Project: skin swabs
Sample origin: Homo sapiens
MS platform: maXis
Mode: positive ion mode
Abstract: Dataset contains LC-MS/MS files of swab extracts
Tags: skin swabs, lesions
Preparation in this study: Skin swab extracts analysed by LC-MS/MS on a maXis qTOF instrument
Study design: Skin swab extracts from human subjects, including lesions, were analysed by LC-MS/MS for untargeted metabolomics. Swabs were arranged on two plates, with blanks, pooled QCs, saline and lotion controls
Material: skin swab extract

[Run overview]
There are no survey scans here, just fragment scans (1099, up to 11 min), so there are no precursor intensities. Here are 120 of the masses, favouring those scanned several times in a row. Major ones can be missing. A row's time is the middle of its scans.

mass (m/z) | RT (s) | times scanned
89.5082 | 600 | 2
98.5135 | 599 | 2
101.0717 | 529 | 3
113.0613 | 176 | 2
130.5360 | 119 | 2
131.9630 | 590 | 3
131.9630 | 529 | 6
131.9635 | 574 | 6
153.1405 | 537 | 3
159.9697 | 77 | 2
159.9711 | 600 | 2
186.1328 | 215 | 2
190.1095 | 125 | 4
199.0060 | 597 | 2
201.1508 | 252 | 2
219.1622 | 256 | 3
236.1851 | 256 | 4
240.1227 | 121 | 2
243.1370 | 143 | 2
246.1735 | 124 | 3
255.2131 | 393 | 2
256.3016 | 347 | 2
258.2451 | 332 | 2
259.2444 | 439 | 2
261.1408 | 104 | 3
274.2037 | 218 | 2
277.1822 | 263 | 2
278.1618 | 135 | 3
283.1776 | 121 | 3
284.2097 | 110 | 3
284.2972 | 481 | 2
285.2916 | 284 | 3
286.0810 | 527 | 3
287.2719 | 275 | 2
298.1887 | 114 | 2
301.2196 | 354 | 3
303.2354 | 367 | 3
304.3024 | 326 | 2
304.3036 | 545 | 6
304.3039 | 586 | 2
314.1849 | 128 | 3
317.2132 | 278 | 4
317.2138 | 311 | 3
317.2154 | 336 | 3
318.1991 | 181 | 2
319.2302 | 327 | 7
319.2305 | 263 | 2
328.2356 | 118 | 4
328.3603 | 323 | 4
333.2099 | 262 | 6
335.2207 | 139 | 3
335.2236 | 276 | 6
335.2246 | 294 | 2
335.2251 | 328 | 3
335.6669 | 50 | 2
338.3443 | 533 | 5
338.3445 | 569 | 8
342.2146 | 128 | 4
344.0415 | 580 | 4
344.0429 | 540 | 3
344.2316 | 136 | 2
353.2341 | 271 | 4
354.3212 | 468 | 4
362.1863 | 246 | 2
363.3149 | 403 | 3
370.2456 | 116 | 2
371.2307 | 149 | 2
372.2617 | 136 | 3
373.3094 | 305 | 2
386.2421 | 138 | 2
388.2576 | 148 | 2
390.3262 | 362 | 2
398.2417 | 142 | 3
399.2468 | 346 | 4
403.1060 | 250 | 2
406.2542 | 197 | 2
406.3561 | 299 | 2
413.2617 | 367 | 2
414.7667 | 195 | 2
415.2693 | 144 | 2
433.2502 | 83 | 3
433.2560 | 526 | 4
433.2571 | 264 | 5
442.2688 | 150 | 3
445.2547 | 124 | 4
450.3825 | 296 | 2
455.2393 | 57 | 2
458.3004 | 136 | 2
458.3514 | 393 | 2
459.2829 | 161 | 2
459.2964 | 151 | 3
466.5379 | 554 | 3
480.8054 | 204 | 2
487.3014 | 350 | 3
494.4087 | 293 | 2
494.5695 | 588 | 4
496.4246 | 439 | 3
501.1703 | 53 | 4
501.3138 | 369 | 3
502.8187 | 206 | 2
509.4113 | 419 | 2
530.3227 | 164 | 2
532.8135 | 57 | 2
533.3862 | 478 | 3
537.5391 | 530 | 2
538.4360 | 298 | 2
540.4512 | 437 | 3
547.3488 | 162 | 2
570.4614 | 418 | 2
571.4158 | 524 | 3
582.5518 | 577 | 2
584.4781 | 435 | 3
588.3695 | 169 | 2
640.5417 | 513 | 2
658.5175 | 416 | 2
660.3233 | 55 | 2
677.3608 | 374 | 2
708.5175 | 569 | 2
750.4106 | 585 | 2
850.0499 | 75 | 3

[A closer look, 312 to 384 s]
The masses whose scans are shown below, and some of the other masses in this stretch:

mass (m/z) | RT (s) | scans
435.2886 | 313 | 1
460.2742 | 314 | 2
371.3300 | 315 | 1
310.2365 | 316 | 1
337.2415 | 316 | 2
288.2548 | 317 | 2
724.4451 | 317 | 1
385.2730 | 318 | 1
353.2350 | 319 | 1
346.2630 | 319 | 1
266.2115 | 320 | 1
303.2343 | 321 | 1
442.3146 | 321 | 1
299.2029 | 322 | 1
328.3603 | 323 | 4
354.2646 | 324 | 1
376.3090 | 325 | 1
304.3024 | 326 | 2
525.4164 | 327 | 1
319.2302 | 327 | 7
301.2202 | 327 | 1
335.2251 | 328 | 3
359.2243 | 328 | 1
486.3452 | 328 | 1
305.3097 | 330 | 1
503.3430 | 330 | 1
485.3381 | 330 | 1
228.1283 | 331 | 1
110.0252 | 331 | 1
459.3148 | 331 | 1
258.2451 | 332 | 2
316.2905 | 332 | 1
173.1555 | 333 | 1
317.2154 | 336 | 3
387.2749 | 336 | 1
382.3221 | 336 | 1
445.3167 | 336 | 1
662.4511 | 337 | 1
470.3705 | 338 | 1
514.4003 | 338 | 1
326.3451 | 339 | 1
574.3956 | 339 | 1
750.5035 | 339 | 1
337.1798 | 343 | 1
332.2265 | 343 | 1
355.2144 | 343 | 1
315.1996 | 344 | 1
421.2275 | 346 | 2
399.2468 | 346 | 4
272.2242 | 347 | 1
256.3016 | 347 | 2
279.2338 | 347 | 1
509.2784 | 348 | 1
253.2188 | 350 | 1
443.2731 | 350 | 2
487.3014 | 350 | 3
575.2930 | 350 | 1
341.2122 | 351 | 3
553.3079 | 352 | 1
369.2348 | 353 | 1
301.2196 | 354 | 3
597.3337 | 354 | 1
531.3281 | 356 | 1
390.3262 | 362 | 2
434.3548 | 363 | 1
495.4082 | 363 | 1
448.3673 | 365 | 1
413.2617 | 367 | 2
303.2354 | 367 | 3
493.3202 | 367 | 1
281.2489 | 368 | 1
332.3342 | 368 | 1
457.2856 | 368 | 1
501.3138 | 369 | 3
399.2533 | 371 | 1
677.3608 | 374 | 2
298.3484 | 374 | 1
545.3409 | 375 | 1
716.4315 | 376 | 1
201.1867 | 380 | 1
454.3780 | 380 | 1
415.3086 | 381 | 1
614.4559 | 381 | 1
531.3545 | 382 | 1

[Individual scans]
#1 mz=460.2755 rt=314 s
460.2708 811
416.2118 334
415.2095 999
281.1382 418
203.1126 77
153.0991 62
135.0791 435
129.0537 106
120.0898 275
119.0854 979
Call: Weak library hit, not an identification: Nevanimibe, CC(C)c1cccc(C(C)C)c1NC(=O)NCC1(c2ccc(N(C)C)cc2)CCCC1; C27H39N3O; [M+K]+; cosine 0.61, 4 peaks.

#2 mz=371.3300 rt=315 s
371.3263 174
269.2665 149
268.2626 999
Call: Best ion formula, uncertain: C21H43N2O3+.

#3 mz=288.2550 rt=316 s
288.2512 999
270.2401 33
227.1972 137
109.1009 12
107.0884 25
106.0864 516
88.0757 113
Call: Assigned ions: 270.2401 C16H32NO2+, 106.0864 C4H12NO2+, 88.0757 C4H10NO+. Lauryl diethanolamide, CCCCCCCCCCCC(=O)N(CCO)CCO or a close isomer (C16H33NO3, [M+H]+). Class: Fatty Acyls.
Structure candidates for C16H33NO3 [M+H]+, most likely first:
16% Lauryl diethanolamide, CCCCCCCCCCCC(=O)N(CCO)CCO
84% none of these

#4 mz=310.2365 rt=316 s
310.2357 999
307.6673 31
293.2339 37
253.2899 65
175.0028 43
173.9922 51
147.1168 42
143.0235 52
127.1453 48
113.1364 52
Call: Elutes with scan 3, and the two masses fit one molecule, C16H33NO3, as [M+H]+ there and [M+Na]+ here. The ion is then C16H33NNaO3+.

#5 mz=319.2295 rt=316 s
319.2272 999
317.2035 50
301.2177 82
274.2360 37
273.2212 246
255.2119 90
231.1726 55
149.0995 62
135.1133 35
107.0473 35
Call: Peaks explained: 301.2177 C20H29O2+, 273.2212 C19H29O+, 255.2119 C19H27+, 231.1726 C16H23O+, 107.0473 C7H7O+. Best ion formula, uncertain: C20H31O3+.
Structure candidates for C20H30O3 [M+H]+, most likely first:
11% Isosteviol, CC12CCC3C(CCC4C(C)(C(=O)O)CCCC34C)(CC1=O)C2
89% none of these

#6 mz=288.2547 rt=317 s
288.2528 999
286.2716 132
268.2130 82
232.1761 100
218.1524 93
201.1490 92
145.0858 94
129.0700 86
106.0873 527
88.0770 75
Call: Fragments: 201.1490 C11H21O3+, 145.0858 C7H13O3+, 106.0873 C4H12NO2+. Tentatively Lauryl diethanolamide, CCCCCCCCCCCC(=O)N(CCO)CCO or a related isomer (C16H33NO3, [M+H]+). Class: Fatty Acyls.
Structure candidates for C16H33NO3 [M+H]+, most likely first:
40% Lauryl diethanolamide, CCCCCCCCCCCC(=O)N(CCO)CCO
60% none of these

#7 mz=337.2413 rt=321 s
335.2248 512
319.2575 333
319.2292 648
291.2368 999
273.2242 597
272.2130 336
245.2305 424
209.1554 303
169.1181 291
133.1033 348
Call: Ion formula C20H33O4+; adduct and structure open. A better scan would help confirm this. Some main peaks are unassigned, so the spectrum may be mixed.

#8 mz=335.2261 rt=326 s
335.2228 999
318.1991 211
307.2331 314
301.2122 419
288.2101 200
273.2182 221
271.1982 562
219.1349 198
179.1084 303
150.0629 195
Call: Neutral losses: NH3 to 318.1991, CO to 307.2331.

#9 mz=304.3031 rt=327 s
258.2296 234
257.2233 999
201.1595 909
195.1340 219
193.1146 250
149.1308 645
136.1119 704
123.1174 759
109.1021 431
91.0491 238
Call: Best ion formula, uncertain: C21H38N+. A better scan would help confirm this.

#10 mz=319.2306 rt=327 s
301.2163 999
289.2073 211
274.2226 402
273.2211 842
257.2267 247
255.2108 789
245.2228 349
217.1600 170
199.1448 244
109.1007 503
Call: Candidate ion formulas, none certain: C17H35O3S+ 0.36.

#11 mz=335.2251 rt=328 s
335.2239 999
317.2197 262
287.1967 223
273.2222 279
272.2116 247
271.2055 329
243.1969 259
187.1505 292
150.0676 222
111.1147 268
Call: C20H31O4+; most likely C20H30O4 as [M+H]+. No structure assigned. A better scan would help confirm this.

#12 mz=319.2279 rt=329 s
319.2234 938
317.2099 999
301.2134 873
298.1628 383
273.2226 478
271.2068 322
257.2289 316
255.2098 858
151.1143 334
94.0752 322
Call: Assigned ions: 301.2134 C20H29O2+, 255.2098 C19H27+. Best ion formula, uncertain: C20H31O3+.

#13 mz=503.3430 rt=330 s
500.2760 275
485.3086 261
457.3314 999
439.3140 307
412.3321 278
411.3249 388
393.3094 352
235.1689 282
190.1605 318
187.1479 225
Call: Unassigned.

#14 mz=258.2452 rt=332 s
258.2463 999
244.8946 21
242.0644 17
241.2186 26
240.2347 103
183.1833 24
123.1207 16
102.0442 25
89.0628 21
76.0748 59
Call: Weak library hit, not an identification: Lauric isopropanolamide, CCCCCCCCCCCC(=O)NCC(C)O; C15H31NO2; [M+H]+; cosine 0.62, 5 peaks. Candidate ion formulas, none certain: C15H32NO2+ 0.48. Neutral losses: NH3 to 241.2186, H2O to 240.2347.

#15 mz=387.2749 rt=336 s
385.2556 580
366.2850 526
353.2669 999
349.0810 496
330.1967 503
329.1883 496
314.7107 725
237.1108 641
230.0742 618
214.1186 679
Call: Best ion formula, uncertain: C19H40NaO6+. This ion alone may not settle the call.

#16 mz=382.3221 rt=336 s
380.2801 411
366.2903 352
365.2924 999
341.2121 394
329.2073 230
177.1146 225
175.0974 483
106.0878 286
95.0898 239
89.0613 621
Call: Neutral losses: NH3 to 365.2924. By mass alone: 106.0878 C4H12NO2+, 89.0613 C4H9O2+.

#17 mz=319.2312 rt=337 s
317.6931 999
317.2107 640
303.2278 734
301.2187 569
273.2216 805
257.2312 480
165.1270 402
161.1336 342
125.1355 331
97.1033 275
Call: Neutral losses: H2O to 301.2187.

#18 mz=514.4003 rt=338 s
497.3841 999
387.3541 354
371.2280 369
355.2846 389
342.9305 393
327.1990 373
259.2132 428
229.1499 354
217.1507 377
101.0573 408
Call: Best ion formula, uncertain: C25H56NO9+. A better scan would help confirm this.

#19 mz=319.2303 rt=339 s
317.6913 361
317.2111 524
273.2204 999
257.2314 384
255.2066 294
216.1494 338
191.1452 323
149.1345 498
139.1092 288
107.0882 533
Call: Ion formula C20H31O3+; adduct and structure open. A better scan would help confirm this.

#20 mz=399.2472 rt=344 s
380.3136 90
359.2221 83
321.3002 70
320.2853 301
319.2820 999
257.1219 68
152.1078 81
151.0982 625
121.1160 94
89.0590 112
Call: Neutral losses: HPO3 to 319.2820. By mass alone: 89.0590 C4H9O2+.

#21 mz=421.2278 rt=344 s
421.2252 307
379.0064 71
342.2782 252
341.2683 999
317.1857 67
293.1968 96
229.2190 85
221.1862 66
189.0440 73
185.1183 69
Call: C18H38NaO7S+; most likely C18H38O7S as [M+Na]+. No structure assigned. Class: Organic sulfuric acids and derivatives. A better scan would help confirm this.
Structure candidates for C18H38O7S [M+Na]+, most likely first:
37% 2-[2-(2-dodecoxyethoxy)ethoxy]ethyl hydrogen sulfate, CCCCCCCCCCCCOCCOCCOCCOS(=O)(=O)O
63% none of these

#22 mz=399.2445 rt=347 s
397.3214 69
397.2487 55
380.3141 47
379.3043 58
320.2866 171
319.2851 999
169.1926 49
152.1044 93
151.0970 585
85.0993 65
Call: Elutes with scan 21, and together they fit one molecule, C18H38O7S, as [M+Na]+ there and [M+H]+ here. The ion is then C18H39O7S+.
Structure candidates for C18H38O7S [M+H]+, most likely first:
40% 2-[2-(2-dodecoxyethoxy)ethoxy]ethyl hydrogen sulfate, CCCCCCCCCCCCOCCOCCOCCOS(=O)(=O)O
60% none of these

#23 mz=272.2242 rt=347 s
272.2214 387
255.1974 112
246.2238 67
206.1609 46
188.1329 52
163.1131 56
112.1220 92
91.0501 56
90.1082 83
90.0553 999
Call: Tentatively N-Dodecanoyl-N-methylglycine, CCCCCCCCCCCC(=O)N(C)CC(=O)O or a related isomer (C15H29NO3, [M+H]+). Class: Carboxylic acids and derivatives. A better scan would help confirm this.

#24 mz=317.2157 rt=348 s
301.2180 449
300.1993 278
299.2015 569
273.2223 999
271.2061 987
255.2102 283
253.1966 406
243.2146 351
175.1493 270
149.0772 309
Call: Candidate ion formulas, none certain: C17H33O3S+ 0.17. Neutral losses: C2H2O3 to 243.2146.

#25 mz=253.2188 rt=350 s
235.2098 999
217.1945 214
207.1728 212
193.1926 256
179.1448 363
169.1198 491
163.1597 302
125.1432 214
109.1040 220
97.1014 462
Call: Ion formula C16H29O2+; adduct and structure open. A better scan would help confirm this.

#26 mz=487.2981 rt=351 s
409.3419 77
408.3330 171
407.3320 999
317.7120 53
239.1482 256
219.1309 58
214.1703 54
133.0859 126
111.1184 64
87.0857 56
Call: Tentatively C12-alkyl-5-ethoxy-sulfate, CCCCCCCCCCCCOCCOCCOCCOCCOCCOS(=O)(=O)O or a related isomer (C22H46O9S, [M+H]+). A better scan would help confirm this.

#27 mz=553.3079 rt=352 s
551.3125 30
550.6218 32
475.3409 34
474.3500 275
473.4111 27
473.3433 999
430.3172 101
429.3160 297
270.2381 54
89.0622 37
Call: Fragments: 473.3433 C24H50NaO7+, 429.3160 C22H46NaO6+. Tentatively CCCCCCCCCCCCOCCOCCOCCOCCOCCOCCOS(=O)(=O)O or a related isomer (C24H50O10S, [M+Na]+). Class: Organic sulfuric acids and derivatives.

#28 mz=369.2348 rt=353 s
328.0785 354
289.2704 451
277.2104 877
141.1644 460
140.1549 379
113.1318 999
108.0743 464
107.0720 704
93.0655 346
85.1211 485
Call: Best ion formula, uncertain: C17H37O6S+. A better scan would help confirm this.

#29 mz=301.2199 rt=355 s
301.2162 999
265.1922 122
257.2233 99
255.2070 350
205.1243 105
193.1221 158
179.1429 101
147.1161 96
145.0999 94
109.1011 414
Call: Candidate ion formulas, none certain: C14H29N4O3+ 0.41.

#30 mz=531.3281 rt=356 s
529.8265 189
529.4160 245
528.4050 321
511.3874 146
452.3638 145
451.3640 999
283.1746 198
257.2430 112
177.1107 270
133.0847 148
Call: Appears at about the same time as scan 27, and the two masses fit one molecule, C24H50O10S, as [M+Na]+ there and [M+H]+ here. Going by this scan only: Unassigned.

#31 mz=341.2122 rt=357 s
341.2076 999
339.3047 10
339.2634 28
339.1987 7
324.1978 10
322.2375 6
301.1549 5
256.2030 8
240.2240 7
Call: Best ion formula, uncertain: C20H30NaO3+. A better scan would help confirm this.

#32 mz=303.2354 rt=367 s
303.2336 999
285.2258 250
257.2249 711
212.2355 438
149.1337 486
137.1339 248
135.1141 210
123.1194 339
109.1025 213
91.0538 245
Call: Ion formula C20H31O2+; adduct and structure open. A better scan would help confirm this.

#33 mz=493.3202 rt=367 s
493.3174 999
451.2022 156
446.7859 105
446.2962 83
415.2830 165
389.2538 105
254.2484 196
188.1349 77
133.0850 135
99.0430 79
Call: No annotation.

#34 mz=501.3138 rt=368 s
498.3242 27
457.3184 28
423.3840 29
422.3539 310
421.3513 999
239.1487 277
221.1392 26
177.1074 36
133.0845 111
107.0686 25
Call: Tentatively CCCCCCCCCCCCCOCCOCCOCCOCCOCCOS(=O)(=O)O or a related isomer (C23H48O9S, [M+H]+). Class: Organic sulfuric acids and derivatives. A better scan would help confirm this.

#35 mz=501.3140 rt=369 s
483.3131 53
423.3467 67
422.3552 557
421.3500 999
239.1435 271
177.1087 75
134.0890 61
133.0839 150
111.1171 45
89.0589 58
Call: Tentatively CCCCCCCCCCCCCOCCOCCOCCOCCOCCOS(=O)(=O)O or a related isomer (C23H48O9S, [M+H]+). Class: Organic sulfuric acids and derivatives. A better scan would help confirm this.

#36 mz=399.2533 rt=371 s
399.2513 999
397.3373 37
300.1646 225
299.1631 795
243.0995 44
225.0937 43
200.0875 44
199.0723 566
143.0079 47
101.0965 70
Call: Fragment formulas: 299.1631 C12H28O6P+, 199.0723 C6H16O5P+, 101.0965 C6H13O+. Tentative: Tri(butoxyethyl)phosphate (C18H39O7P, [M+H]+), CCCCOCCOP(=O)(OCCOCCCC)OCCOCCCC, or a close isomer. Could also be CCCCOC(C)OP(=O)(OC(C)OCCCC)OC(C)OCCCC. Belongs to Organic acids and derivatives > Organic phosphoric acids and derivatives.

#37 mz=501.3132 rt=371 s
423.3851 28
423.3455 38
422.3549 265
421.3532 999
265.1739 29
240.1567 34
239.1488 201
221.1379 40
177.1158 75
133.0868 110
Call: Fragments: 421.3532 C23H49O6+, 133.0868 C6H13O3+. Tentatively CCCCCCCCCCCCCOCCOCCOCCOCCOCCOS(=O)(=O)O or a related isomer (C23H48O9S, [M+H]+). Class: Organic sulfuric acids and derivatives.

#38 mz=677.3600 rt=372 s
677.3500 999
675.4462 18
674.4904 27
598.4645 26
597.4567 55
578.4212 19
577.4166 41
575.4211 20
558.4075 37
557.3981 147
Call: Not annotated.

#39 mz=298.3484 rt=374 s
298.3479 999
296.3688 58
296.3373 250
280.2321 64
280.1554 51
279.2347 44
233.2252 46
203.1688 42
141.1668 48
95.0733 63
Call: Best ion formula, uncertain: C20H44N+. A better scan would help confirm this.

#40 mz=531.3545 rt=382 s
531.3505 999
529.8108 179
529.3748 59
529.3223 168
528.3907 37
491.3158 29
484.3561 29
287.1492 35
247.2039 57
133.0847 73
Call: Best ion formula, uncertain: C26H52NaO9+. This ion alone may not settle the call.

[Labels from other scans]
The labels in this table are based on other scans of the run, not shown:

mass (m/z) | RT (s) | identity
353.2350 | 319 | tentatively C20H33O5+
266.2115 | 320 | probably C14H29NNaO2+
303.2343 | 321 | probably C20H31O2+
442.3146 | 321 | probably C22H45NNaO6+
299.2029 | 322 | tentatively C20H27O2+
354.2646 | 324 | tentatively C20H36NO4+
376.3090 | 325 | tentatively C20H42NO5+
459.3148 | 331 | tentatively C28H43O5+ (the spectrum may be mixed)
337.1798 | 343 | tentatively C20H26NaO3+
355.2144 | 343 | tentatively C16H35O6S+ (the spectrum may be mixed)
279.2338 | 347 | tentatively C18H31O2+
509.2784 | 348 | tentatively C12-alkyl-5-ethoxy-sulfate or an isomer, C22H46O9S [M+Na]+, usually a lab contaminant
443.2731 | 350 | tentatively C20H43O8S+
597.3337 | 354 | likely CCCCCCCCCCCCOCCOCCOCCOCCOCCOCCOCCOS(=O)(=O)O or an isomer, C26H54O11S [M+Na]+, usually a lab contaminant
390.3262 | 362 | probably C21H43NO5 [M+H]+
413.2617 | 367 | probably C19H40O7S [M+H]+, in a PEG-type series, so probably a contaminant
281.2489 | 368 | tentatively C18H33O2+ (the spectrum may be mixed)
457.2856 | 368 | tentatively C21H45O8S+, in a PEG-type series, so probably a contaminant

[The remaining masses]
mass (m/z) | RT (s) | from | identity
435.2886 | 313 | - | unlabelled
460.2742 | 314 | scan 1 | unlabelled
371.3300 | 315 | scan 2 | tentatively C21H43N2O3+
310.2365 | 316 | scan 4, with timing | probably [M+Na]+ of the molecule that gives 288.2548 (Lauryl diethanolamide or an isomer), usually a lab contaminant
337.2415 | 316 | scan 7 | probably C20H33O4+ (the spectrum may be mixed)
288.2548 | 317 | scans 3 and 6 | Lauryl diethanolamide or an isomer, C16H33NO3 [M+H]+, usually a lab contaminant
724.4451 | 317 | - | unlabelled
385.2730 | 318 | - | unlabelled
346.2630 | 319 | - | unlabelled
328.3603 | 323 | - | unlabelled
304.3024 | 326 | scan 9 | tentatively C21H38N+
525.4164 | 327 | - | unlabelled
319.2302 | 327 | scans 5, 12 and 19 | tentatively C20H31O3+
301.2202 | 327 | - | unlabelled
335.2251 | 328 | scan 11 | probably C20H30O4 [M+H]+
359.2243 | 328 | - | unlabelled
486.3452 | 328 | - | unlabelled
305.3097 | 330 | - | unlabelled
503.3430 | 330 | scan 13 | unlabelled
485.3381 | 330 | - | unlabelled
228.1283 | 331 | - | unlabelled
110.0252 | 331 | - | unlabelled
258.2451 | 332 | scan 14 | unlabelled
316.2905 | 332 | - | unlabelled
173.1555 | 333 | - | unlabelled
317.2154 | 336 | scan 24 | unlabelled
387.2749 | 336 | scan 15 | tentatively C19H40NaO6+
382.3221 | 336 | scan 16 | unlabelled
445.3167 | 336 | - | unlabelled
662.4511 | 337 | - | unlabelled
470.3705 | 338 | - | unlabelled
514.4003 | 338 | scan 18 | tentatively C25H56NO9+
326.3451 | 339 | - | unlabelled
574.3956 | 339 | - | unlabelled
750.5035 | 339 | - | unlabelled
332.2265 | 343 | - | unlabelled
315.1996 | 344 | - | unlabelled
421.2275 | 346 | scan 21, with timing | probably [M+Na]+ of the molecule that gives 399.2468 (C18H38O7S)
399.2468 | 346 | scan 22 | probably C18H38O7S [M+H]+
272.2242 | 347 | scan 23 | tentatively N-Dodecanoyl-N-methylglycine or an isomer, C15H29NO3 [M+H]+, usually a lab contaminant
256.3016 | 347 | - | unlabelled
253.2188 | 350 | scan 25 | probably C16H29O2+
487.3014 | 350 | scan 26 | tentatively C12-alkyl-5-ethoxy-sulfate or an isomer, C22H46O9S [M+H]+, usually a lab contaminant
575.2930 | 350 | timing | probably [M+2Na-H]+ of the molecule that gives 553.3079 (tentatively CCCCCCCCCCCCOCCOCCOCCOCCOCCOCCOS(=O)(=O)O or an isomer), usually a lab contaminant
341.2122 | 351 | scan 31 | tentatively C20H30NaO3+
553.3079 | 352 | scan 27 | tentatively CCCCCCCCCCCCOCCOCCOCCOCCOCCOCCOS(=O)(=O)O or an isomer, C24H50O10S [M+Na]+, usually a lab contaminant
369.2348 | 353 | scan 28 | tentatively C17H37O6S+, in a PEG-type series, so probably a contaminant
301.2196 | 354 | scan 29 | unlabelled
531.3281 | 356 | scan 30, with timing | probably [M+H]+ of the molecule that gives 553.3079 (tentatively CCCCCCCCCCCCOCCOCCOCCOCCOCCOCCOS(=O)(=O)O or an isomer), usually a lab contaminant
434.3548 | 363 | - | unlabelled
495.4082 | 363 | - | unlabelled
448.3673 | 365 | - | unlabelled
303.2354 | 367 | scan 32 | probably C20H31O2+
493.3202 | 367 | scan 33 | unlabelled
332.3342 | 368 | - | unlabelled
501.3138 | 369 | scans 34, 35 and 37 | tentatively CCCCCCCCCCCCCOCCOCCOCCOCCOCCOS(=O)(=O)O or an isomer, C23H48O9S [M+H]+, usually a lab contaminant
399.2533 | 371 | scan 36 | tentatively Tri(butoxyethyl)phosphate or an isomer, C18H39O7P [M+H]+, usually a lab contaminant
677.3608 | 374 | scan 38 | unlabelled
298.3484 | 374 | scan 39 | tentatively C20H44N+
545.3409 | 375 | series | probably an ethoxylated polymer, one of a series 44.026 Da apart in neutral mass
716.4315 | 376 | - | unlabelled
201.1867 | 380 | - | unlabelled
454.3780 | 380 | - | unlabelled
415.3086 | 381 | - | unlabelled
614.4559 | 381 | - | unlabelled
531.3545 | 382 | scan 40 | tentatively C26H52NaO9+

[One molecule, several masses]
- At 317 s, 2 masses probably come from one molecule, Lauryl diethanolamide or an isomer (C16H33NO3), usually a lab contaminant: 288.2548 [M+H]+ and 310.2365 [M+Na]+.
- At 346 s, 2 masses probably come from one molecule, C18H38O7S: 399.2468 [M+H]+ and 421.2275 [M+Na]+.
- At 352 s, 3 masses probably come from one molecule, tentatively CCCCCCCCCCCCOCCOCCOCCOCCOCCOCCOS(=O)(=O)O or an isomer (C24H50O10S), usually a lab contaminant: 553.3079 [M+Na]+, 531.3281 [M+H]+ and 575.2930 [M+2Na-H]+.